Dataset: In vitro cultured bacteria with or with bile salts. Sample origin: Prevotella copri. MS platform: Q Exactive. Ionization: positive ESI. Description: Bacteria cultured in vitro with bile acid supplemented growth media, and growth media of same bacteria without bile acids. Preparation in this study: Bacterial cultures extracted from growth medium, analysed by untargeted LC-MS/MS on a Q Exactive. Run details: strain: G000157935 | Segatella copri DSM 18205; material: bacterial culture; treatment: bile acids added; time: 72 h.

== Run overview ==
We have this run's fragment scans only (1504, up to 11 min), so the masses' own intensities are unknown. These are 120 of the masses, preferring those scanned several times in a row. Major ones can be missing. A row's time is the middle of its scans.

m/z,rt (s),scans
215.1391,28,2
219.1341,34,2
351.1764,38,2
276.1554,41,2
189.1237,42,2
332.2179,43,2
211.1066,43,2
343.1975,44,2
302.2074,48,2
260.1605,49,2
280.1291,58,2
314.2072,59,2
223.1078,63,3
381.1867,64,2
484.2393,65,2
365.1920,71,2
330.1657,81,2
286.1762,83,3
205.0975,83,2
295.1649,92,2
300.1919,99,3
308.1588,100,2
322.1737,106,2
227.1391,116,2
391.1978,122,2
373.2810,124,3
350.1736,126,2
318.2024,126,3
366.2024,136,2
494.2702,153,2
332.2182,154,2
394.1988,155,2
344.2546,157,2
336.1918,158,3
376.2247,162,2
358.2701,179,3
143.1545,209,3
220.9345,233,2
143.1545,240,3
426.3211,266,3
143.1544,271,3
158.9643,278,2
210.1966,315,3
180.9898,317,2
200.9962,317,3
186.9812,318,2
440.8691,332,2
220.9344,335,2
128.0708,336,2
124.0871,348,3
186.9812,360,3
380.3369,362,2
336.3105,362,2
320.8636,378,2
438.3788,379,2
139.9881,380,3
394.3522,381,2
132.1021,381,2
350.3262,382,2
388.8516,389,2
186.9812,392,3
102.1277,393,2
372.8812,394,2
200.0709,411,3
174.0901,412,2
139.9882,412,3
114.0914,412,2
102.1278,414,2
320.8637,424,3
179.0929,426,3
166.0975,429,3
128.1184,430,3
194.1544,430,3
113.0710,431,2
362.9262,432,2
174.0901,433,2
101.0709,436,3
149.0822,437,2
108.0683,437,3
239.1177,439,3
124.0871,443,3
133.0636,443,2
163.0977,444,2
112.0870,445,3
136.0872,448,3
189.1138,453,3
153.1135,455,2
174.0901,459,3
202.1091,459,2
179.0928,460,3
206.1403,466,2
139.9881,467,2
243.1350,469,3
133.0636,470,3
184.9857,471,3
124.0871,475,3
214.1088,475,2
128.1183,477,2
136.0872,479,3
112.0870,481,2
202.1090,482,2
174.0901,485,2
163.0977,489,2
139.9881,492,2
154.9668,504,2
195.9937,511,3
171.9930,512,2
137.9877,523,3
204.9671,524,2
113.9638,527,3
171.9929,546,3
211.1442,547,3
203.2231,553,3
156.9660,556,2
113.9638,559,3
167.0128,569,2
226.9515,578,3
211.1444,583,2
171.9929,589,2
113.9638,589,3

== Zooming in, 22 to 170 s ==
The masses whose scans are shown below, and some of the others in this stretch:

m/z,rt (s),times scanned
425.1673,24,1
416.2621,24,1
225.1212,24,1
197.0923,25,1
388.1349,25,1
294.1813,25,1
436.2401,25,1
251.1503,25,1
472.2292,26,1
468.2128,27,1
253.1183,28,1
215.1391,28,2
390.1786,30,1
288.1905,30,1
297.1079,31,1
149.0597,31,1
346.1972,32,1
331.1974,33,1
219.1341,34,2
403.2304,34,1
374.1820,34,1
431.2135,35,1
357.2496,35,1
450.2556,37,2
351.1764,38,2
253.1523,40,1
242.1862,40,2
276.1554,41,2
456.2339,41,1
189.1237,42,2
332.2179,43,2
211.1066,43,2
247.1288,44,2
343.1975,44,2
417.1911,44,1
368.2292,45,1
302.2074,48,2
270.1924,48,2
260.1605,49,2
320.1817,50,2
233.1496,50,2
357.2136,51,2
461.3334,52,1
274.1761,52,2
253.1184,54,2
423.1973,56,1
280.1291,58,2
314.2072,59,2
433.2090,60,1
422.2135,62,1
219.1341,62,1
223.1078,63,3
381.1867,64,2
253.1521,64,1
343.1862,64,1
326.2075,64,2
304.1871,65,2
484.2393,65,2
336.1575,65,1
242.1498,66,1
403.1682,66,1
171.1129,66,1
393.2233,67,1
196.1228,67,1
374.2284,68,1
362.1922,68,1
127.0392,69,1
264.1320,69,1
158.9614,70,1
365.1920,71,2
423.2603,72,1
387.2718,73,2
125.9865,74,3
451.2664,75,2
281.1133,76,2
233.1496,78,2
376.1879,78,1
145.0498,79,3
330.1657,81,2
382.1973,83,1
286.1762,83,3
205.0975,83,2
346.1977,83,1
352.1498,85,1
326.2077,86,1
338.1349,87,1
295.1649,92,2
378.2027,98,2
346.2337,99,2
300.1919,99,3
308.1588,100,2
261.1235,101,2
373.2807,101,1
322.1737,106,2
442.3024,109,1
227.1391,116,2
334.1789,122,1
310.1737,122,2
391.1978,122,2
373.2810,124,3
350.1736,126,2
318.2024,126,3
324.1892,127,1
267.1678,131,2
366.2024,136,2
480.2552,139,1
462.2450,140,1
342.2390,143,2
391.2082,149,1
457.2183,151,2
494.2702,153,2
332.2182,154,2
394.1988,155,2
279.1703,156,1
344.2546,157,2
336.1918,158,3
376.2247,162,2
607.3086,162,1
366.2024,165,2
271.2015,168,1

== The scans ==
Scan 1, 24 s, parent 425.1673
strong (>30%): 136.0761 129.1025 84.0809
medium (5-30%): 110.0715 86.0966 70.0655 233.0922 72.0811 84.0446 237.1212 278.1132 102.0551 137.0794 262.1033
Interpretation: [M+H]+ of C18H24N4O8; a weak lead is Tyr-Asn-Glu, NC(=O)CC(NC(=O)C(N)Cc1ccc(O)cc1)C(=O)NC(CCC(=O)O)C(=O)O or something close to it. Class: Polypeptides.
Peak assignments:
  70.0655 C4H8N+
  72.0811 C4H10N+
  84.0446 C4H6NO+
  84.0809 C5H10N+
  86.0966 C5H12N+
  102.0551 C4H8NO2+
  110.0715 C5H8N3+
  129.1025 C6H13N2O+
  136.0761 C8H10NO+
  233.0922 C12H13N2O3+ (loss of C6H12N2O5)
  262.1033 C9H16N3O6+ (loss of C9H9NO2)
  278.1132 C13H16N3O4+ (loss of C5H9NO4)

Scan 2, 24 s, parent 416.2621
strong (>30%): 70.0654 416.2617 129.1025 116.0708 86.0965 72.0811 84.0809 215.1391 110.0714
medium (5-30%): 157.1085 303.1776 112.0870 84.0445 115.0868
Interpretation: [M+H]+ of C17H33N7O5; a weak lead is Ile-Gln-Arg, CCC(C)C(N)C(=O)NC(CCC(N)=O)C(=O)NC(CCCN=C(N)N)C(=O)O or something close to it. Class: Polypeptides.
Peak assignments:
  70.0654 C4H8N+
  72.0811 C4H10N+
  84.0445 C4H6NO+
  84.0809 C5H10N+
  86.0965 C5H12N+
  110.0714 C5H8N3+
  112.0870 C5H10N3+
  115.0868 C5H11N2O+
  116.0708 C5H10NO2+
  129.1025 C6H13N2O+
  157.1085 C6H13N4O+
  215.1391 C10H19N2O3+
  303.1776 C11H23N6O4+ (loss of C6H11NO)
  416.2617 C17H34N7O5+ precursor

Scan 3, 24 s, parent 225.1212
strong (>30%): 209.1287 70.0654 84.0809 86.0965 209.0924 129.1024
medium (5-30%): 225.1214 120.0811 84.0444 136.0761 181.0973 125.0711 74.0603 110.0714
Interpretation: Ion C9H18N2NaO3+, likely [M+Na]+ of C9H18N2O3; structure open.
Peak assignments:
  70.0654 C4H8N+ (loss of C5H10NNaO3)
  74.0603 C3H8NO+ (loss of C6H10NNaO2)
  84.0444 C4H6NO+ (loss of C5H12NNaO2)
  84.0809 C5H10N+ (loss of C4H8NNaO3)
  86.0965 C5H12N+ (loss of C4H6NNaO3)
  120.0811 C8H10N+
  125.0711 C6H9N2O+
  129.1024 C6H13N2O+ (loss of C3H5NaO2)
  136.0761 C8H10NO+
  225.1214 C9H18N2NaO3+ precursor

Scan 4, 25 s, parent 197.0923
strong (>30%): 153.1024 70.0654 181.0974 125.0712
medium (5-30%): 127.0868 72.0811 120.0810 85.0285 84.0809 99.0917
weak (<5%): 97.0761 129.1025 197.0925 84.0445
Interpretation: Tentative composition C9H13N2O3+. Possibly formed in the source.
Peak assignments:
  70.0654 C4H8N+ (loss of C5H5NO3)
  72.0811 C4H10N+ (loss of C5H3NO3)
  84.0809 C5H10N+ (loss of C4H3NO3)
  85.0285 C4H5O2+ (loss of C5H8N2O)
  97.0761 C5H9N2+ (loss of C4H4O3)
  99.0917 C5H11N2+ (loss of C4H2O3)
  120.0810 C8H10N+ (loss of CH3NO3)
  125.0712 C6H9N2O+ (loss of C3H4O2)
  127.0868 C6H11N2O+ (loss of C3H2O2)
  153.1024 C8H13N2O+ (loss of CO2)
  197.0925 C9H13N2O3+ precursor

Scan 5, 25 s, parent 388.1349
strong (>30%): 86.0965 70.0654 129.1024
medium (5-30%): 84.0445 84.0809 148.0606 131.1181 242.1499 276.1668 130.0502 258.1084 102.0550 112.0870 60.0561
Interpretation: Ion C15H22N3O9+, likely [M+H]+ of C15H21N3O9; structure open.
Candidates, with the chance of each:
  O=C(O)CCC(NC(=O)C(CCC(=O)O)NC(=O)C1CCC(=O)N1)C(=O)O as [M+H]+ (in silico), p=10%
  H-Glu-Glu-Glu-OH, NC(CCC(=O)O)C(=O)NC(CCC(=O)O)C(=O)NC(CCC(=O)O)C(=O)O as [M+H-H2O]+, p=8%
  something else, p=82%
Peak assignments:
  70.0654 C4H8N+
  84.0445 C4H6NO+
  84.0809 C5H10N+
  86.0965 C5H12N+
  102.0550 C4H8NO2+
  112.0870 C5H10N3+
  129.1024 C6H13N2O+
  130.0502 C5H8NO3+
  131.1181 C6H15N2O+
  148.0606 C5H10NO4+
  242.1499 C11H20N3O3+ (loss of C4H2O6)
  258.1084 C10H16N3O5+ (loss of C5H6O4)

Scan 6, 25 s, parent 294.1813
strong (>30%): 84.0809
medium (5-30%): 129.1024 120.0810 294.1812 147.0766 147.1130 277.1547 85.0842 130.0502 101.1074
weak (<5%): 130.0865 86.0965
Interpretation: [M+H]+ of C15H23N3O3; a weak lead is Lysylphenylalanine, NCCCCC(N)C(=O)NC(Cc1ccccc1)C(=O)O or something close to it. Class: Carboxylic acids and derivatives.
Peak assignments:
  84.0809 C5H10N+
  101.1074 C5H13N2+ (loss of C10H11NO3)
  120.0810 C8H10N+ (loss of C7H14N2O3)
  129.1024 C6H13N2O+ (loss of C9H11NO2)
  130.0502 C5H8NO3+ (loss of C10H16N2)
  147.0766 C5H11N2O3+ (loss of C10H13N)
  147.1130 C6H15N2O2+ (loss of C9H9NO)
  277.1547 C15H21N2O3+ (loss of NH3)
  294.1812 C15H24N3O3+ precursor

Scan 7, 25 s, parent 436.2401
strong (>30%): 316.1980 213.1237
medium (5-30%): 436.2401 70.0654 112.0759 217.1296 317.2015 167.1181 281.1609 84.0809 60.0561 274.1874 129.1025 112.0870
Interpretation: Low-mass fragments fit 167.1181 C9H15N2O+, 129.1025 C6H13N2O+, 112.0870 C5H10N3+, 112.0759 C6H10NO+, 84.0809 C5H10N+, 70.0654 C4H8N+. Commonly read as 70.0654 (proline immonium), though other structures fit. Tentative formulas, best first: C17H34N5O8+ 0.29.

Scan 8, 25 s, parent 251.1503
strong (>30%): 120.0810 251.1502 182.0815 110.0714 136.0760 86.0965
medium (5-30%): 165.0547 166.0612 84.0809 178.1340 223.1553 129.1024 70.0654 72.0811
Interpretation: Ion C12H19N4O2+, likely [M+H]+ of C12H18N4O2; structure open. Class: Carboxylic acids and derivatives.
Peak assignments:
  70.0654 C4H8N+ (loss of C8H11N3O2)
  72.0811 C4H10N+ (loss of C8H9N3O2)
  84.0809 C5H10N+ (loss of C7H9N3O2)
  86.0965 C5H12N+ (loss of C7H7N3O2)
  110.0714 C5H8N3+ (loss of C7H11NO2)
  120.0810 C8H10N+ (loss of C4H9N3O2)
  129.1024 C6H13N2O+ (loss of C6H6N2O)
  136.0760 C8H10NO+ (loss of C4H9N3O)
  166.0612 C7H8N3O2+ (loss of C5H11N)
  178.1340 C10H16N3+ (loss of C2H3NO2)
  223.1553 C11H19N4O+ (loss of CO)
  251.1502 C12H19N4O2+ precursor

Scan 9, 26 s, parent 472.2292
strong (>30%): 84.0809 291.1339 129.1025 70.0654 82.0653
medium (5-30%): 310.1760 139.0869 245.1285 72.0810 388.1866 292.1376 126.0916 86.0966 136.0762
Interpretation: Mass differences fit C6H10O5 to 310.1760. Low-mass fragments fit 139.0869 C7H11N2O+, 136.0762 C8H10NO+, 129.1025 C6H13N2O+, 126.0916 C7H12NO+, 86.0966 C5H12N+, 84.0809 C5H10N+, 82.0653 C5H8N+, 72.0810 C4H10N+, 70.0654 C4H8N+. Commonly read as 84.0809 (lysine or pipecolate immonium), 70.0654 (proline immonium), though other structures fit.

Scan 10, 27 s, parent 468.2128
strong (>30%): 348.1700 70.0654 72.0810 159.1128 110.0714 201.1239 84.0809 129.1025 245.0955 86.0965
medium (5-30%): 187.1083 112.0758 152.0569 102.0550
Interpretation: Tentative formulas, best first: C25H30N3O6+ 0.73. If right, neutral C25H29N3O6, [M+H]+. Under C25H30N3O6+: fragment formulas: 348.1700 C21H22N3O2+, 245.0955 C18H13O+, 201.1239 C9H17N2O3+, 187.1083 C8H15N2O3+, 159.1128 C7H15N2O2+, 129.1025 C6H13N2O+, 112.0758 C6H10NO+, 110.0714 C5H8N3+, 102.0550 C4H8NO2+, 86.0965 C5H12N+, 84.0809 C5H10N+, 72.0810 C4H10N+, 70.0654 C4H8N+.

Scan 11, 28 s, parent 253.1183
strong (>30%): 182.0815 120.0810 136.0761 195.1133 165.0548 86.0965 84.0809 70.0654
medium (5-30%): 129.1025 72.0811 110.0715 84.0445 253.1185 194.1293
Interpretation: Ion formula C12H17N2O4+; adduct and structure open. Class: Carboxylic acids and derivatives.
Peak assignments:
  70.0654 C4H8N+ (loss of C8H9NO4)
  72.0811 C4H10N+ (loss of C8H7NO4)
  84.0445 C4H6NO+ (loss of C8H11NO3)
  84.0809 C5H10N+ (loss of C7H7NO4)
  86.0965 C5H12N+ (loss of C7H5NO4)
  120.0810 C8H10N+ (loss of C4H7NO4)
  129.1025 C6H13N2O+ (loss of C6H4O3)
  136.0761 C8H10NO+ (loss of C4H7NO3)
  165.0548 C9H9O3+ (loss of C3H8N2O)
  182.0815 C9H12NO3+ (loss of C3H5NO)
  195.1133 C10H15N2O2+ (loss of C2H2O2)
  253.1185 C12H17N2O4+ precursor

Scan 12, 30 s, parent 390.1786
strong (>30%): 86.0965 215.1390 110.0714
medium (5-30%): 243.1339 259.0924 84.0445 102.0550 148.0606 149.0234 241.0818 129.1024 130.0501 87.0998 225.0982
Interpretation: Tentative composition C18H24N5O5+. This scan alone may not settle the call.
Candidates for C18H23N5O5 [M+H]+, with the chance of each:
  NC(Cc1cnc[nH]1)C(=O)NC(CO)C(=O)NC(Cc1ccccc1)C(=O)O, p=39%
  something else, p=61%
Peak assignments:
  84.0445 C4H6NO+
  86.0965 C5H12N+
  102.0550 C4H8NO2+
  110.0714 C5H8N3+
  129.1024 C6H13N2O+
  130.0501 C5H8NO3+
  148.0606 C5H10NO4+
  149.0234 C8H5O3+
  215.1390 C10H19N2O3+ (loss of C8H5N3O2)
  225.0982 C9H13N4O3+ (loss of C9H11NO2)
  241.0818 C10H13N2O5+ (loss of C8H11N3)
  243.1339 C11H19N2O4+ (loss of C7H5N3O)
  259.0924 C8H13N5O5+•

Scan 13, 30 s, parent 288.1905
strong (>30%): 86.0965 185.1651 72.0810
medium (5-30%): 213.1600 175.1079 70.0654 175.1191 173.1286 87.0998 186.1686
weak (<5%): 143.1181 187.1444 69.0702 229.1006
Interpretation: [M+H]+ of C13H25N3O4; a weak lead is Ile-Val-Gly, CCC(C)C(N)C(=O)NC(C(=O)NCC(=O)O)C(C)C or something close to it. Class: Polypeptides.
Candidates for C13H25N3O4 [M+H]+, with the chance of each:
  Ile-Val-Gly, CCC(C)C(N)C(=O)NC(C(=O)NCC(=O)O)C(C)C, p=43%
  Val-Ile-Gly, CCC(C)C(NC(=O)C(N)C(C)C)C(=O)NCC(=O)O, p=4%
  something else, p=53%
Peak assignments:
  70.0654 C4H8N+
  72.0810 C4H10N+
  86.0965 C5H12N+
  143.1181 C7H15N2O+ (loss of C6H11NO3)
  173.1286 C8H17N2O2+ (loss of C5H9NO2)
  175.1079 C7H15N2O3+ (loss of C6H11NO)
  185.1651 C10H21N2O+ (loss of C3H5NO3)
  213.1600 C11H21N2O2+ (loss of C2H5NO2)

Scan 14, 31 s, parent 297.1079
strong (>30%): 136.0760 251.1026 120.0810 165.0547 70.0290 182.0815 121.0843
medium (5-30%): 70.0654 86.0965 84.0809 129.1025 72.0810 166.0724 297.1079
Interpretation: Tentatively NC(CC(=O)NC(Cc1ccc(O)cc1)C(=O)O)C(=O)O (C13H16N2O6, [M+H]+).
Candidates for C13H16N2O6 [M+H]+, with the chance of each:
  NC(CC(=O)NC(Cc1ccc(O)cc1)C(=O)O)C(=O)O, p=58%
  Aspartyltyrosine, NC(CC(=O)O)C(=O)NC(Cc1ccc(O)cc1)C(=O)O, p=9%
  something else, p=33%
Peak assignments:
  70.0290 C3H4NO+
  70.0654 C4H8N+
  72.0810 C4H10N+
  84.0809 C5H10N+
  86.0965 C5H12N+
  120.0810 C8H10N+ (loss of C5H7NO6)
  129.1025 C6H13N2O+ (loss of C7H4O5)
  136.0760 C8H10NO+ (loss of C5H7NO5)
  165.0547 C9H9O3+ (loss of C4H8N2O3)
  182.0815 C9H12NO3+ (loss of C4H5NO3)
  251.1026 C12H15N2O4+ (loss of CH2O2)
  297.1079 C13H17N2O6+ precursor

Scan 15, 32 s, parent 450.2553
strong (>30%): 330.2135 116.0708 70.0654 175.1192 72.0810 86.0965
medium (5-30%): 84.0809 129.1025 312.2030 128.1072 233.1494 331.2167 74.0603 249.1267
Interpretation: Ion C18H36N5O8+, likely [M+H]+ of C18H35N5O8; structure open.
Peak assignments:
  70.0654 C4H8N+
  72.0810 C4H10N+
  74.0603 C3H8NO+
  84.0809 C5H10N+
  86.0965 C5H12N+
  116.0708 C5H10NO2+
  128.1072 C7H14NO+
  129.1025 C6H13N2O+
  175.1192 C6H15N4O2+
  233.1494 C10H21N2O4+
  330.2135 C14H28N5O4+ (loss of C4H8O4)

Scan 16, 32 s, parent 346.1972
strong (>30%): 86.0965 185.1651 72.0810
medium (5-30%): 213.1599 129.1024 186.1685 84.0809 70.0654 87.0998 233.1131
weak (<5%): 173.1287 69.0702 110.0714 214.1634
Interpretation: Ion C15H28N3O6+, likely [M+H]+ of C15H27N3O6; structure open. Class: Polypeptides.
Candidates for C15H27N3O6 [M+H]+, with the chance of each:
  Val-Leu-Asp, CC(C)CC(NC(=O)C(N)C(C)C)C(=O)NC(CC(=O)O)C(=O)O, p=11%
  Val-Ile-Asp, CCC(C)C(NC(=O)C(N)C(C)C)C(=O)NC(CC(=O)O)C(=O)O, p=5%
  Leu-Val-Asp, CC(C)CC(N)C(=O)NC(C(=O)NC(CC(=O)O)C(=O)O)C(C)C, p=3%
  something else, p=81%
Peak assignments:
  70.0654 C4H8N+
  72.0810 C4H10N+
  84.0809 C5H10N+
  86.0965 C5H12N+
  129.1024 C6H13N2O+
  185.1651 C10H21N2O+ (loss of C5H7NO5)
  213.1599 C11H21N2O2+ (loss of C4H7NO4)
  233.1131 C9H17N2O5+ (loss of C6H11NO)

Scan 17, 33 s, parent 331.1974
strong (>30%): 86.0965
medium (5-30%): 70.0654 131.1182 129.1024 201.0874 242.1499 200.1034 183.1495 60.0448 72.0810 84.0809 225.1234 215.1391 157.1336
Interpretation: [M+H]+ of C14H26N4O5; a weak lead is Leu-Gln-Ala, CC(C)CC(N)C(=O)NC(CCC(N)=O)C(=O)NC(C)C(=O)O or something close to it.
Peak assignments:
  60.0448 C2H6NO+
  70.0654 C4H8N+
  72.0810 C4H10N+
  84.0809 C5H10N+
  86.0965 C5H12N+
  129.1024 C6H13N2O+
  131.1182 C6H15N2O+
  157.1336 C8H17N2O+ (loss of C6H10N2O4)
  183.1495 C10H19N2O+ (loss of C4H8N2O4)
  200.1034 C8H14N3O3+ (loss of C6H13NO2)
  201.0874 C8H13N2O4+ (loss of C6H14N2O)
  215.1391 C10H19N2O3+ (loss of C4H8N2O2)
  225.1234 C11H17N2O3+ (loss of C3H10N2O2)
  242.1499 C11H20N3O3+ (loss of C3H7NO2)

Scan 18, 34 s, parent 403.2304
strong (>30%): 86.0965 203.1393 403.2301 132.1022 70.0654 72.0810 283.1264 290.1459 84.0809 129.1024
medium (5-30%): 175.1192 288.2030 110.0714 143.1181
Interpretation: Ion C16H31N6O6+, likely [M+H]+ of C16H30N6O6; structure open. Class: Polypeptides. This scan alone may not settle the call.
Peak assignments:
  70.0654 C4H8N+
  72.0810 C4H10N+
  84.0809 C5H10N+
  86.0965 C5H12N+
  110.0714 C5H8N3+
  129.1024 C6H13N2O+
  132.1022 C6H14NO2+
  143.1181 C7H15N2O+
  175.1192 C6H15N4O2+
  203.1393 C9H19N2O3+
  288.2030 C12H26N5O3+ (loss of C4H5NO3)
  290.1459 C10H20N5O5+ (loss of C6H11NO)
  403.2301 C16H31N6O6+ precursor

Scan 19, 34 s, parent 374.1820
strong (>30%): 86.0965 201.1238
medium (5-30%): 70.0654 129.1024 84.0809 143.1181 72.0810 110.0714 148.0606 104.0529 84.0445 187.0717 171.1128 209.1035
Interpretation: Tentative composition C18H24N5O4+.
Peak assignments:
  70.0654 C4H8N+
  72.0810 C4H10N+
  84.0445 C4H6NO+
  84.0809 C5H10N+
  86.0965 C5H12N+
  110.0714 C5H8N3+
  129.1024 C6H13N2O+
  143.1181 C7H15N2O+
  148.0606 C5H10NO4+
  171.1128 C8H15N2O2+
  187.0717 C7H11N2O4+ (loss of C11H13N3)
  201.1238 C9H17N2O3+ (loss of C9H7N3O)
  209.1035 C9H13N4O2+ (loss of C9H11NO2)

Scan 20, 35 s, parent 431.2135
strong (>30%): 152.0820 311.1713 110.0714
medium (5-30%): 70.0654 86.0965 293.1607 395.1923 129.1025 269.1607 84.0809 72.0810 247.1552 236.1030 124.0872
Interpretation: Ion C18H31N4O8+, likely [M+H]+ of C18H30N4O8; structure open.
Candidates for C18H30N4O8 [M+H]+, with the chance of each:
  CC(C)CC(NC(=O)C(Cc1c[nH]cn1)NCC1(O)OC(CO)C(O)C1O)C(=O)O (in silico), p=6%
  CC(C)CC(NC(=O)C(Cc1cnc[nH]1)NC1OC(CO)C(O)C(O)C1O)C(=O)O, p=5%
  CCC(C)C(NC(=O)C(Cc1c[nH]cn1)NCC1(O)OC(CO)C(O)C1O)C(=O)O (in silico), p=3%
  something else, p=86%
Peak assignments:
  70.0654 C4H8N+
  72.0810 C4H10N+
  84.0809 C5H10N+
  86.0965 C5H12N+
  110.0714 C5H8N3+
  124.0872 C6H10N3+
  129.1025 C6H13N2O+
  152.0820 C7H10N3O+
  236.1030 C11H14N3O3+ (loss of C7H17NO5)
  269.1607 C12H21N4O3+ (loss of C6H10O5)
  395.1923 C18H27N4O6+ (loss of 2 H2O)

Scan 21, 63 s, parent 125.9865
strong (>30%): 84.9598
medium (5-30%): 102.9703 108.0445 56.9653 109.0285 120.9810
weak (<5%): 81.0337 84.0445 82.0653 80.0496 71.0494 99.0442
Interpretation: Likely calcium adduct ion: CaC3H4NO2+.

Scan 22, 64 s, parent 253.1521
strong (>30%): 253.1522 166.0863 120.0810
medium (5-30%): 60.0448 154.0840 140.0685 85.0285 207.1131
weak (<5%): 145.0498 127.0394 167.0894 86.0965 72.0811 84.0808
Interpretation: Low-mass fragments fit 86.0965 C5H12N+, 85.0285 C4H5O2+, 84.0808 C5H10N+, 72.0811 C4H10N+, 60.0448 C2H6NO+.

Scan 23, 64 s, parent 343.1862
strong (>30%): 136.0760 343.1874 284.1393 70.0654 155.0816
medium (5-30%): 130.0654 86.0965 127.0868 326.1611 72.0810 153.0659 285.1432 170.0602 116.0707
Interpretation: Tentative composition C17H23N6O2+.
Candidates for C17H22N6O2 [M+H]+, with the chance of each:
  NC(N)=NCCCC1NC(=O)C(Cc2c[nH]c3ccccc23)NC1=O, p=35%
  something else, p=65%
Peak assignments:
  70.0654 C4H8N+
  72.0810 C4H10N+
  86.0965 C5H12N+
  116.0707 C5H10NO2+
  127.0868 C6H11N2O+
  130.0654 C9H8N+
  136.0760 C8H10NO+
  153.0659 C7H9N2O2+ (loss of C10H14N4)
  155.0816 C7H11N2O2+ (loss of C10H12N4)
  170.0602 C11H8NO+ (loss of C6H15N5O)
  284.1393 C16H18N3O2+ (loss of CH5N3)
  326.1611 C17H20N5O2+ (loss of NH3)
  343.1874 C17H23N6O2+ precursor

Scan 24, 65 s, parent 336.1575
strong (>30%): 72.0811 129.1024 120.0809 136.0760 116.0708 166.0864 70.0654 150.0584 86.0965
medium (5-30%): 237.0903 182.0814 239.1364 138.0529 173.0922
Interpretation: Tentative composition C13H26N3O5S+. This scan alone may not settle the call.
Candidates for C13H25N3O5S [M+H]+, with the chance of each:
  Val-Ser-Met, CSCCC(NC(=O)C(CO)NC(=O)C(N)C(C)C)C(=O)O, p=31%
  something else, p=69%
Peak assignments:
  70.0654 C4H8N+
  72.0811 C4H10N+
  86.0965 C5H12N+
  116.0708 C5H10NO2+
  120.0809 C8H10N+
  129.1024 C6H13N2O+
  136.0760 C8H10NO+
  150.0584 C5H12NO2S+ (loss of C8H14N2O3)
  166.0864 C9H12NO2+
  173.0922 C7H13N2O3+ (loss of C6H13NO2S)
  182.0814 C9H12NO3+
  237.0903 C8H17N2O4S+ (loss of C5H9NO)

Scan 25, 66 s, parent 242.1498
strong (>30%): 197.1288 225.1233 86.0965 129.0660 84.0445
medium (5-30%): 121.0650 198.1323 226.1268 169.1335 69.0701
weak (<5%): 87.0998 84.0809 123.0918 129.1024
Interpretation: [M+H]+ of C11H19N3O3; a weak lead is CC(C)CC1NC(=O)C(CCC(N)=O)NC1=O or something close to it. Class: Carboxylic acids and derivatives.
Peak assignments:
  69.0701 C5H9+ (loss of C6H11N3O3)
  84.0445 C4H6NO+ (loss of C7H14N2O2)
  86.0965 C5H12N+ (loss of C6H8N2O3)
  121.0650 C8H9O+ (loss of C3H11N3O2)
  129.0660 C5H9N2O2+ (loss of C6H11NO)
  169.1335 C9H17N2O+ (loss of C2H3NO2)
  197.1288 C10H17N2O2+ (loss of CH3NO)
  225.1233 C11H17N2O3+ (loss of NH3)

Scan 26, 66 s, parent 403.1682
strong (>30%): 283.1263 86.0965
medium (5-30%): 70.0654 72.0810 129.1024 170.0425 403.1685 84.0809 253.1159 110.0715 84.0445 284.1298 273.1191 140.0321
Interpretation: Tentative composition C15H28N2NaO9+.
Peak assignments:
  70.0654 C4H8N+
  72.0810 C4H10N+
  84.0445 C4H6NO+
  84.0809 C5H10N+
  86.0965 C5H12N+
  129.1024 C6H13N2O+
  140.0321 C4H7NNaO3+
  170.0425 C5H9NNaO4+
  253.1159 C10H18N2NaO4+ (loss of C5H10O5)
  273.1191 C9H21O9+ (loss of C6H7N2Na)
  283.1263 C11H20N2NaO5+ (loss of C4H8O4)
  403.1685 C15H28N2NaO9+ precursor

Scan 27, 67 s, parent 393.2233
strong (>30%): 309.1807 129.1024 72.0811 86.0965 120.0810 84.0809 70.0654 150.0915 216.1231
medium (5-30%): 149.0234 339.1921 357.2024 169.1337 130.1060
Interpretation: Ion C17H33N2O8+, likely [M+H]+ of C17H32N2O8; structure open. Class: Carboxylic acids and derivatives.
Peak assignments:
  70.0654 C4H8N+
  72.0811 C4H10N+
  84.0809 C5H10N+
  86.0965 C5H12N+
  120.0810 C8H10N+
  129.1024 C6H13N2O+
  149.0234 C8H5O3+
  150.0915 C9H12NO+
  169.1337 C9H17N2O+
  216.1231 C10H18NO4+ (loss of C7H15NO4)
  309.1807 C16H25N2O4+
  339.1921 C17H27N2O5+ (loss of 3 H2O)
  357.2024 C17H29N2O6+ (loss of 2 H2O)

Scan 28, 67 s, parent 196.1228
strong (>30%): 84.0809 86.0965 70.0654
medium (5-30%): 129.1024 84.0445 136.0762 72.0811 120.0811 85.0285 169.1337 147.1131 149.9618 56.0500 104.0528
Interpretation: Low-mass fragments fit 136.0762 C8H10NO+, 120.0811 C8H10N+, 86.0965 C5H12N+, 72.0811 C4H10N+. Commonly read as 86.0965 (leucine or isoleucine immonium), though other structures fit.

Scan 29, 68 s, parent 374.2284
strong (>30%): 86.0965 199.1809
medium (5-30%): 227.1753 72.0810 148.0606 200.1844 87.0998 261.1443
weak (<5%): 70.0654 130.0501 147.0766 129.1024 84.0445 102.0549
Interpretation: [M+H]+ of C17H31N3O6; a weak lead is Ile-Ile-Glu, CCC(C)C(N)C(=O)NC(C(=O)NC(CCC(=O)O)C(=O)O)C(C)CC or something close to it.
Candidates for C17H31N3O6 [M+H]+, with the chance of each:
  Ile-Ile-Glu, CCC(C)C(N)C(=O)NC(C(=O)NC(CCC(=O)O)C(=O)O)C(C)CC, p=16%
  Leu-Leu-Glu, CC(C)CC(N)C(=O)NC(CC(C)C)C(=O)NC(CCC(=O)O)C(=O)O, p=10%
  Ile-Leu-Glu, CCC(C)C(N)C(=O)NC(CC(C)C)C(=O)NC(CCC(=O)O)C(=O)O, p=7%
  Leu-Ile-Glu, CCC(C)C(NC(=O)C(N)CC(C)C)C(=O)NC(CCC(=O)O)C(=O)O, p=5%
  something else, p=62%
Peak assignments:
  70.0654 C4H8N+
  72.0810 C4H10N+
  86.0965 C5H12N+
  129.1024 C6H13N2O+
  130.0501 C5H8NO3+
  147.0766 C5H11N2O3+
  148.0606 C5H10NO4+
  199.1809 C11H23N2O+ (loss of C6H9NO5)
  227.1753 C12H23N2O2+ (loss of C5H9NO4)
  261.1443 C11H21N2O5+ (loss of C6H11NO)

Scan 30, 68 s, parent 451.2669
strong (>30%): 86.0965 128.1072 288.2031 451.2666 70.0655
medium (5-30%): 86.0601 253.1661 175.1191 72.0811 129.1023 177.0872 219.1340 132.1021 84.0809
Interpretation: [M+H]+ of C21H34N6O5; a weak lead is Ile-Arg-Tyr, CCC(C)C(N)C(=O)NC(CCCN=C(N)N)C(=O)NC(Cc1ccc(O)cc1)C(=O)O or something close to it. Class: Polypeptides.
Peak assignments:
  70.0655 C4H8N+
  72.0811 C4H10N+
  84.0809 C5H10N+
  86.0601 C4H8NO+
  86.0965 C5H12N+
  128.1072 C7H14NO+
  129.1023 C6H13N2O+
  132.1021 C6H14NO2+
  175.1191 C6H15N4O2+
  177.0872 C6H13N2O4+
  219.1340 C9H19N2O4+
  253.1661 C12H21N4O2+ (loss of C9H14N2O3)
  288.2031 C12H26N5O3+ (loss of C9H9NO2)
  451.2666 C21H35N6O5+ precursor

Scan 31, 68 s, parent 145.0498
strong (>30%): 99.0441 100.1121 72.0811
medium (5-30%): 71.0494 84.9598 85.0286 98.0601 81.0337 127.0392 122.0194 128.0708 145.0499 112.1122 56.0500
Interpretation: Ion formula C6H9O4+; adduct and structure open. Possibly formed in the source. Much of the strong signal is not assigned to this ion.

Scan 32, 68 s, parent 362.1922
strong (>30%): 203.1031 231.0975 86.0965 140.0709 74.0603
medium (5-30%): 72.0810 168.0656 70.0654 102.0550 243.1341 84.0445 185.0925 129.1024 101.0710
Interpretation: Ion C15H28N3O7+, likely [M+H]+ of C15H27N3O7; structure open. Class: Polypeptides.
Candidates for C15H27N3O7 [M+H]+, with the chance of each:
  Thr-Glu-Leu, CC(C)CC(NC(=O)C(CCC(=O)O)NC(=O)C(N)C(C)O)C(=O)O, p=25%
  Thr-Glu-Ile, CCC(C)C(NC(=O)C(CCC(=O)O)NC(=O)C(N)C(C)O)C(=O)O, p=9%
  something else, p=66%
Peak assignments:
  70.0654 C4H8N+
  72.0810 C4H10N+
  74.0603 C3H8NO+
  84.0445 C4H6NO+
  86.0965 C5H12N+
  101.0710 C4H9N2O+
  102.0550 C4H8NO2+
  129.1024 C6H13N2O+
  140.0709 C7H10NO2+
  168.0656 C8H10NO3+ (loss of C7H18N2O4)
  185.0925 C8H13N2O3+ (loss of C7H15NO4)
  203.1031 C8H15N2O4+ (loss of C7H13NO3)
  231.0975 C9H15N2O5+ (loss of C6H13NO2)
  243.1341 C11H19N2O4+ (loss of C4H9NO3)

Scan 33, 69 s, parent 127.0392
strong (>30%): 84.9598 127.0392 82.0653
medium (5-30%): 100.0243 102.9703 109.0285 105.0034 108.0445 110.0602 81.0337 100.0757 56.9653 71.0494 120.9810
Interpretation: Tentative composition C6H7O3+. This scan alone may not settle the call. Much of the strong signal is not assigned to this ion.

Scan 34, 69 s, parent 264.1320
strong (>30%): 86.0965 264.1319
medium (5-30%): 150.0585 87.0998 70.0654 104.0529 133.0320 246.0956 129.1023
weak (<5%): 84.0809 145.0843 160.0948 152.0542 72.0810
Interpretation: Appears at about the same time as scan 25, and together they fit one molecule, C11H19N3O3, as [M+H]+ there and [M+Na]+ here. The ion is then C11H19N3NaO3+.
Peak assignments:
  70.0654 C4H8N+ (loss of C7H11N2NaO3)
  84.0809 C5H10N+ (loss of C6H9N2NaO3)
  86.0965 C5H12N+ (loss of C6H7N2NaO3)
  129.1023 C6H13N2O+ (loss of C5H6NNaO2)
  264.1319 C11H19N3NaO3+ precursor

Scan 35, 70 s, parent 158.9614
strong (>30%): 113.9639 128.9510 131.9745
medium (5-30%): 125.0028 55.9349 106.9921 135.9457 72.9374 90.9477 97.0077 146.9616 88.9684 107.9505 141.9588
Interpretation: Likely salt cluster ion.

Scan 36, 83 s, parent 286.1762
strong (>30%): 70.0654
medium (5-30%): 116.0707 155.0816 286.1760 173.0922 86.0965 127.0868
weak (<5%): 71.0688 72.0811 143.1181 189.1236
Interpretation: Level 3: related to the [M+H]+ ion of diprotin A, CCC(C)C(N)C(=O)N1CCCC1C(=O)NC(C(=O)O)C(C)CC, with -C4H8 (-56.0626 Da). Likely C13H23N3O4, observed as [M+H]+. The scaffold is a hypothesis.
Peak assignments:
  70.0654 C4H8N+
  72.0811 C4H10N+
  86.0965 C5H12N+
  116.0707 C5H10NO2+ (loss of C8H14N2O2)
  127.0868 C6H11N2O+ (loss of C7H13NO3)
  155.0816 C7H11N2O2+ (loss of C6H13NO2)
  173.0922 C7H13N2O3+ (loss of C6H11NO)
  286.1760 C13H24N3O4+ precursor

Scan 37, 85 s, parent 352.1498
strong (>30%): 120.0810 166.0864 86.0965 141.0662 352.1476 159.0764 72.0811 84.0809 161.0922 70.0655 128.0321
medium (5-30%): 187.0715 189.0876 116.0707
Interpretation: Ion C16H22N3O6+, likely [M+H]+ of C16H21N3O6; structure open.
Candidates for C16H21N3O6 [M+H]+, with the chance of each:
  Gly-Glu-Phe, NCC(=O)NC(CCC(=O)O)C(=O)NC(Cc1ccccc1)C(=O)O, p=10%
  Glu-Gly-Phe, NC(CCC(=O)O)C(=O)NCC(=O)NC(Cc1ccccc1)C(=O)O, p=4%
  something else, p=86%
Peak assignments:
  70.0655 C4H8N+
  72.0811 C4H10N+
  84.0809 C5H10N+
  86.0965 C5H12N+
  116.0707 C5H10NO2+
  120.0810 C8H10N+
  141.0662 C6H9N2O2+
  159.0764 C6H11N2O3+ (loss of C10H11NO3)
  161.0922 C6H13N2O3+ (loss of C10H9NO3)
  166.0864 C9H12NO2+ (loss of C7H10N2O4)
  187.0715 C7H11N2O4+ (loss of C9H11NO2)
  189.0876 C7H13N2O4+ (loss of C9H9NO2)
  352.1476 C16H22N3O6+ precursor

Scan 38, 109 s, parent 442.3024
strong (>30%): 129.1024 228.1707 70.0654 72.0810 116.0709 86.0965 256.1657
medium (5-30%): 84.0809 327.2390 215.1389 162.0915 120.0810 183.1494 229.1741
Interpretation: Ion C21H40N5O5+, likely [M+H]+ of C21H39N5O5; structure open. Class: Carboxylic acids and derivatives.
Peak assignments:
  70.0654 C4H8N+
  72.0810 C4H10N+
  84.0809 C5H10N+
  86.0965 C5H12N+
  116.0709 C5H10NO2+
  120.0810 C8H10N+
  129.1024 C6H13N2O+
  162.0915 C10H12NO+
  183.1494 C10H19N2O+
  215.1389 C10H19N2O3+
  228.1707 C11H22N3O2+
  256.1657 C12H22N3O3+ (loss of C9H18N2O2)
  327.2390 C16H31N4O3+ (loss of C5H9NO2)

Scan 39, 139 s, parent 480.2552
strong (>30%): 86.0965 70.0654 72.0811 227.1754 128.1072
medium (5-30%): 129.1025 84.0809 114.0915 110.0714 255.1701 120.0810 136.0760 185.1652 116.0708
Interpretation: Ion formula C20H38N3O10+; adduct and structure open. This ion alone may not settle the call.
Peak assignments:
  70.0654 C4H8N+
  72.0811 C4H10N+
  84.0809 C5H10N+
  86.0965 C5H12N+
  110.0714 C5H8N3+
  114.0915 C6H12NO+
  116.0708 C5H10NO2+
  120.0810 C8H10N+
  128.1072 C7H14NO+
  129.1025 C6H13N2O+
  136.0760 C8H10NO+
  185.1652 C10H21N2O+
  227.1754 C12H23N2O2+
  255.1701 C13H23N2O3+

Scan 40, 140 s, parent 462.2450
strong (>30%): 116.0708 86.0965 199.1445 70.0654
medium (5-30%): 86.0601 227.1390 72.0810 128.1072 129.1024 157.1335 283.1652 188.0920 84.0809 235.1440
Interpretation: Ion C20H36N3O9+, likely [M+H]+ of C20H35N3O9; structure open. Class: Carboxylic acids and derivatives.
Peak assignments:
  70.0654 C4H8N+
  72.0810 C4H10N+
  84.0809 C5H10N+
  86.0601 C4H8NO+
  86.0965 C5H12N+
  116.0708 C5H10NO2+
  128.1072 C7H14NO+
  129.1024 C6H13N2O+
  157.1335 C8H17N2O+
  188.0920 C8H14NO4+
  199.1445 C10H19N2O2+
  227.1390 C11H19N2O3+
  235.1440 C13H19N2O2+
  283.1652 C14H23N2O4+ (loss of C6H13NO5)

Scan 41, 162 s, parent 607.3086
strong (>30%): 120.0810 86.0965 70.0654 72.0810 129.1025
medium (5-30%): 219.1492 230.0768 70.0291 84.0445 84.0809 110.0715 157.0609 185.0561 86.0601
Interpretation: Ion C28H43N6O9+, likely [M+H]+ of C28H42N6O9; structure open.
Candidates for C28H42N6O9 [M+H]+, with the chance of each:
  CCC(C)C(NC(=O)C(CC(=O)O)NC(=O)C(CC(N)=O)NC(=O)C(NC(=O)C(N)Cc1ccccc1)C(C)C)C(=O)O (in silico), p=7%
  CC(C)CC(NC(=O)C(CC(=O)O)NC(=O)C(CC(N)=O)NC(=O)C(NC(=O)C(N)Cc1ccccc1)C(C)C)C(=O)O (in silico), p=4%
  something else, p=89%
Peak assignments:
  70.0291 C3H4NO+
  70.0654 C4H8N+
  72.0810 C4H10N+
  84.0445 C4H6NO+
  84.0809 C5H10N+
  86.0601 C4H8NO+
  86.0965 C5H12N+
  110.0715 C5H8N3+
  120.0810 C8H10N+
  129.1025 C6H13N2O+
  157.0609 C6H9N2O3+
  185.0561 C7H9N2O4+
  219.1492 C13H19N2O+
  230.0768 C8H12N3O5+

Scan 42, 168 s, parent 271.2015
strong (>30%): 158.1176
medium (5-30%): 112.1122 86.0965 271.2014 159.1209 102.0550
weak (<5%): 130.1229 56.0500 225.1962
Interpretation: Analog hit: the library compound | CC(C)CC(NC(C)CC(N)=O)C(=O)O | [M+H]+ | delta +54.0470 | +C4H6. Formula C14H26N2O3, [M+H]+. The link is tentative.
Peak assignments:
  56.0500 C3H6N+
  86.0965 C5H12N+ (loss of C9H15NO3)
  102.0550 C4H8NO2+ (loss of C10H19NO)
  112.1122 C7H14N+ (loss of C7H13NO3)
  130.1229 C7H16NO+ (loss of C7H11NO2)
  158.1176 C8H16NO2+ (loss of C6H11NO)
  225.1962 C13H25N2O+ (loss of CH2O2)
  271.2014 C14H27N2O3+ precursor

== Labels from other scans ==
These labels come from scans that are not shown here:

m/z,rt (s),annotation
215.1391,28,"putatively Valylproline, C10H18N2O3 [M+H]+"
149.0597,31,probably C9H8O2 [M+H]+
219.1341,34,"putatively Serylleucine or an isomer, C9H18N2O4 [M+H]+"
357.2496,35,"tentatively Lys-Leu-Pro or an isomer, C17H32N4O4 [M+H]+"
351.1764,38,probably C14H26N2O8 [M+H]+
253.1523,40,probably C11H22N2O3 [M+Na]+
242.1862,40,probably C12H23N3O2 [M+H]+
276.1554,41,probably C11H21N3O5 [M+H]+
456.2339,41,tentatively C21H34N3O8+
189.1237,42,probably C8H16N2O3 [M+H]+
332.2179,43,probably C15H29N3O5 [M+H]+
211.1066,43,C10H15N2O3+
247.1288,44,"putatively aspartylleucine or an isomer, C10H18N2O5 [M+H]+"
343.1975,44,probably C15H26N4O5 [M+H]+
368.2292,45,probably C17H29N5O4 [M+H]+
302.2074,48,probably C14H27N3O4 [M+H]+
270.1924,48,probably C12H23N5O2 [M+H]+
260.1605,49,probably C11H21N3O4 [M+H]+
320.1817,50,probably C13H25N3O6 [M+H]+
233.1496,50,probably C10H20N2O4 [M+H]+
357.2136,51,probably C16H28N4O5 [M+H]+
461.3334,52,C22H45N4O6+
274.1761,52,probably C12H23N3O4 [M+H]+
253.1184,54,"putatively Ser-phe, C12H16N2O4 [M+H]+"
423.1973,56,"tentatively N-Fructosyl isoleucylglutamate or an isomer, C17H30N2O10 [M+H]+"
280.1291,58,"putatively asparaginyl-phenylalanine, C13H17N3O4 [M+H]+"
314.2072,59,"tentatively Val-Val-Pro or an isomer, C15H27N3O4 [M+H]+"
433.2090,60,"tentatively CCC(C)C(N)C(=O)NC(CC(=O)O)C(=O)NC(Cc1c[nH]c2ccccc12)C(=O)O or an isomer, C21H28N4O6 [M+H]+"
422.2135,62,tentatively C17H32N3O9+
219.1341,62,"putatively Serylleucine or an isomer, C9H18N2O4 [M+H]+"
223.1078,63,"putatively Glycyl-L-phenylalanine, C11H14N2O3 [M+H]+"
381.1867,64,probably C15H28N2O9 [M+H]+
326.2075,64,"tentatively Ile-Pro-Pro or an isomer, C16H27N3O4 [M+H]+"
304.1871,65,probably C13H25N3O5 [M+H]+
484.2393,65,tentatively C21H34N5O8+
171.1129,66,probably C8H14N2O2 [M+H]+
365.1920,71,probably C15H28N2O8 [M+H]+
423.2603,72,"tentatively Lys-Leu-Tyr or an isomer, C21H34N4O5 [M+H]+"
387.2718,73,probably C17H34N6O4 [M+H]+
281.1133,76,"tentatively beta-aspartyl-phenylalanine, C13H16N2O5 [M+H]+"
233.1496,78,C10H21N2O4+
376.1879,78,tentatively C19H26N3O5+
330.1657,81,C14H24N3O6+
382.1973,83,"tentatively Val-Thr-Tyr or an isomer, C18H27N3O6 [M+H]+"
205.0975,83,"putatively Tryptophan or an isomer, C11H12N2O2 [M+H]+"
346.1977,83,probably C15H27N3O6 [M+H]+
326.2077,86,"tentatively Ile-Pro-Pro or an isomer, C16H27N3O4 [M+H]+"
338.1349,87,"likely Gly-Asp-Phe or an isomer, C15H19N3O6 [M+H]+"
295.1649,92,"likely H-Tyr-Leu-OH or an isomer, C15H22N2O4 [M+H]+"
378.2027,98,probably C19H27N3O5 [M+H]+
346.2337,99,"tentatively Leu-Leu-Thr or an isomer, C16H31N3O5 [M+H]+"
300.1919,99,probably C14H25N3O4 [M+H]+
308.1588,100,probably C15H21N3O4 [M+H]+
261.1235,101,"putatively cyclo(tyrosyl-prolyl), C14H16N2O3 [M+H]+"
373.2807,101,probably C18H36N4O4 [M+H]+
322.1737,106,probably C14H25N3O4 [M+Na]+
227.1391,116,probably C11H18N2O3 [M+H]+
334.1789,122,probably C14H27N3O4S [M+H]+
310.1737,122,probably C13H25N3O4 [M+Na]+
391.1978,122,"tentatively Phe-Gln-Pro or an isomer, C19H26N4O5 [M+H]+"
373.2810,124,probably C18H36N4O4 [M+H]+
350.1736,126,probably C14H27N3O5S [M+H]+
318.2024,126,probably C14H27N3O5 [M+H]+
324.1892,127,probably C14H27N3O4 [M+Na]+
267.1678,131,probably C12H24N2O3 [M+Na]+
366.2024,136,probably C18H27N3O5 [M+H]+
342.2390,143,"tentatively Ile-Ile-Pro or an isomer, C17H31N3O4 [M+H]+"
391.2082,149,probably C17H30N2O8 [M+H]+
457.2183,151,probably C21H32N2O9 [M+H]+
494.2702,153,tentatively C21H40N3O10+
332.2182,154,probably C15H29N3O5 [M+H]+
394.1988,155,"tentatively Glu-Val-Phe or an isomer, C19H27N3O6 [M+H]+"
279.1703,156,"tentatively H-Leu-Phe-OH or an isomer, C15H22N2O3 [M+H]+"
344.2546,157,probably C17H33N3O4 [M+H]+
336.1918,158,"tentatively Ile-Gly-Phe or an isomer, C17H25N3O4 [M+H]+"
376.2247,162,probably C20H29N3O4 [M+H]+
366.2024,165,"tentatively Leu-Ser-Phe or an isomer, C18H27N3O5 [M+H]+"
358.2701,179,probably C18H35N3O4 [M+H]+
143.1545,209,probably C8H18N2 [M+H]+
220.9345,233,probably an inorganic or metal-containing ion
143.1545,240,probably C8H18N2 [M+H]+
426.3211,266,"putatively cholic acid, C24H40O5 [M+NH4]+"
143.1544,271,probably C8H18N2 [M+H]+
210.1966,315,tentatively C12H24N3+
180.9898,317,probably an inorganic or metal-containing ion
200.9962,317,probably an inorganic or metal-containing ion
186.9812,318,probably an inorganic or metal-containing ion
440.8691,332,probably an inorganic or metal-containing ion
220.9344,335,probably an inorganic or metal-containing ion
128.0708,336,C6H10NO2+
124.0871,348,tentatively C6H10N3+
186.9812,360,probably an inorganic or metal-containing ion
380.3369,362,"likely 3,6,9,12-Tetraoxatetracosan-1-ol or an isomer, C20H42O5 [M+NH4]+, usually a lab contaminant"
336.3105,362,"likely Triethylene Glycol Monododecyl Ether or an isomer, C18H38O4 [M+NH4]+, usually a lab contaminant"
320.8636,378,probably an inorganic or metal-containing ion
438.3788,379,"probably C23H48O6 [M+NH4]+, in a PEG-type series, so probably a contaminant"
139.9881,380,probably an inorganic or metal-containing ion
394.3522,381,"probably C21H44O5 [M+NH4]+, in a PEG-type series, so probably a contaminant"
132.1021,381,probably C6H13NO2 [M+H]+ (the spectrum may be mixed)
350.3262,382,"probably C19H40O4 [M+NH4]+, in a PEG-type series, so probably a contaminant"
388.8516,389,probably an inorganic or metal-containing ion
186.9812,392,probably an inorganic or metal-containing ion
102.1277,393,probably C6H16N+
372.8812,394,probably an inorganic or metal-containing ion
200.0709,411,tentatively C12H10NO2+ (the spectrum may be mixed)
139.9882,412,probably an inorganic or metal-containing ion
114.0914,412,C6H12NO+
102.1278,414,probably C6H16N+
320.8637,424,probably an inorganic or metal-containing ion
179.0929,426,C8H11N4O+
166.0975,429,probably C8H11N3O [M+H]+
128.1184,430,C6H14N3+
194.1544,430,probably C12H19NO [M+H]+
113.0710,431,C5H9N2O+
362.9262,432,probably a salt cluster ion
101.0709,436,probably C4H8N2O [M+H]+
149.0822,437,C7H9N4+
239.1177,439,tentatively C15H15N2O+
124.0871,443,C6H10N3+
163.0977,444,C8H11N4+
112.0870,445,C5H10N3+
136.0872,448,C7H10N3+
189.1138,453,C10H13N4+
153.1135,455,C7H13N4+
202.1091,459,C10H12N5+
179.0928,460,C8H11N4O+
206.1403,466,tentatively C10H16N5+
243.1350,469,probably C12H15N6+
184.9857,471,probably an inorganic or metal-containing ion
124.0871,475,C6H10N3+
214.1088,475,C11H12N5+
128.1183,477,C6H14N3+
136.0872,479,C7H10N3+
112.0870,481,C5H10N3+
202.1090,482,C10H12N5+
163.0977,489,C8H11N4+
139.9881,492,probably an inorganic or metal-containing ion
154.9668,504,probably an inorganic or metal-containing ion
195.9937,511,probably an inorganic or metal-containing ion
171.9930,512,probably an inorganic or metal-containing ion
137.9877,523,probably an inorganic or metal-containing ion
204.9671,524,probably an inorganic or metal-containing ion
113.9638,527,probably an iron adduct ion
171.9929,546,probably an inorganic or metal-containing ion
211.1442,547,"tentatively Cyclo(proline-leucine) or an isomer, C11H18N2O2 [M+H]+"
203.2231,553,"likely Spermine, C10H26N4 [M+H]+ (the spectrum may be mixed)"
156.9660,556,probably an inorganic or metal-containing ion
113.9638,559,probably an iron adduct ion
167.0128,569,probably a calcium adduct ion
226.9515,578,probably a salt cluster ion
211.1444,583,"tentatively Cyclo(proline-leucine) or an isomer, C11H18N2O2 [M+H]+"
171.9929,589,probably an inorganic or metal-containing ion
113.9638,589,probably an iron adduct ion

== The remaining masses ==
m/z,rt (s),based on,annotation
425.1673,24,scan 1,"tentatively Tyr-Asn-Glu or an isomer, C18H24N4O8 [M+H]+"
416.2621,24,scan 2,"tentatively Ile-Gln-Arg or an isomer, C17H33N7O5 [M+H]+"
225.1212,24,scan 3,probably C9H18N2O3 [M+Na]+
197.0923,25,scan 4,tentatively C9H13N2O3+
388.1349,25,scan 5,probably C15H21N3O9 [M+H]+
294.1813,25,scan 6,"tentatively Lysylphenylalanine or an isomer, C15H23N3O3 [M+H]+"
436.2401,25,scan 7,unknown
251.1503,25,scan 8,probably C12H18N4O2 [M+H]+
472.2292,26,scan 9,unknown
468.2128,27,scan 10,unknown
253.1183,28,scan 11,C12H17N2O4+
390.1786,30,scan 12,tentatively C18H24N5O5+
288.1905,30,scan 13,"tentatively Ile-Val-Gly or an isomer, C13H25N3O4 [M+H]+"
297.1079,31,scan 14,"tentatively NC(CC(=O)NC(Cc1ccc(O)cc1)C(=O)O)C(=O)O, C13H16N2O6 [M+H]+"
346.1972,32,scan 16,probably C15H27N3O6 [M+H]+
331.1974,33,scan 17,"tentatively Leu-Gln-Ala or an isomer, C14H26N4O5 [M+H]+"
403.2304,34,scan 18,probably C16H30N6O6 [M+H]+
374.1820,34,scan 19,tentatively C18H24N5O4+
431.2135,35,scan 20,probably C18H30N4O8 [M+H]+
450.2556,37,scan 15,probably C18H35N5O8 [M+H]+
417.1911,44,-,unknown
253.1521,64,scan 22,unknown
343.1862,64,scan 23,tentatively C17H23N6O2+
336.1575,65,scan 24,tentatively C13H26N3O5S+
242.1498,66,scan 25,"tentatively CC(C)CC1NC(=O)C(CCC(N)=O)NC1=O or an isomer, C11H19N3O3 [M+H]+"
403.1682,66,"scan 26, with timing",probably [M+Na]+ of the molecule that gives 381.1867 (C15H28N2O9)
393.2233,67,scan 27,probably C17H32N2O8 [M+H]+
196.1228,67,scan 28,unknown
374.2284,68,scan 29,"tentatively Ile-Ile-Glu or an isomer, C17H31N3O6 [M+H]+"
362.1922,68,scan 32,probably C15H27N3O7 [M+H]+
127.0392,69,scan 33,tentatively C6H7O3+ (the spectrum may be mixed)
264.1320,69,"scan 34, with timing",probably [M+Na]+ of the molecule that gives 242.1498 (tentatively CC(C)CC1NC(=O)C(CCC(N)=O)NC1=O or an isomer)
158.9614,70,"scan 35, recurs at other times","probably a salt cluster ion (perhaps background, or a peak's tail)"
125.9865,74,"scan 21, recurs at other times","probably a calcium adduct ion (perhaps background, or a peak's tail)"
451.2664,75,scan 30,"tentatively Ile-Arg-Tyr or an isomer, C21H34N6O5 [M+H]+"
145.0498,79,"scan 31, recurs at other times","probably C6H9O4+ (the spectrum may be mixed) (perhaps background, or a peak's tail)"
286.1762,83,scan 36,probably C13H23N3O4 [M+H]+
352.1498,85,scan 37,probably C16H21N3O6 [M+H]+
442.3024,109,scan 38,probably C21H39N5O5 [M+H]+
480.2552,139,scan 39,probably C20H38N3O10+
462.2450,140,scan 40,probably C20H35N3O9 [M+H]+
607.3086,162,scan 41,probably C28H42N6O9 [M+H]+
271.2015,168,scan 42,probably C14H26N2O3 [M+H]+
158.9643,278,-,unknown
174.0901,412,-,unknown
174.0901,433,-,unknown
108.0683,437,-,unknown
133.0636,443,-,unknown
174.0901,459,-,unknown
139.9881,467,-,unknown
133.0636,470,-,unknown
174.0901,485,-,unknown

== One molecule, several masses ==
- At 64 s, 2 masses probably come from one molecule, C15H28N2O9: 381.1867 [M+H]+ and 403.1682 [M+Na]+.
- At 66 s, 2 masses probably come from one molecule, tentatively CC(C)CC1NC(=O)C(CCC(N)=O)NC1=O or an isomer (C11H19N3O3): 242.1498 [M+H]+ and 264.1320 [M+Na]+.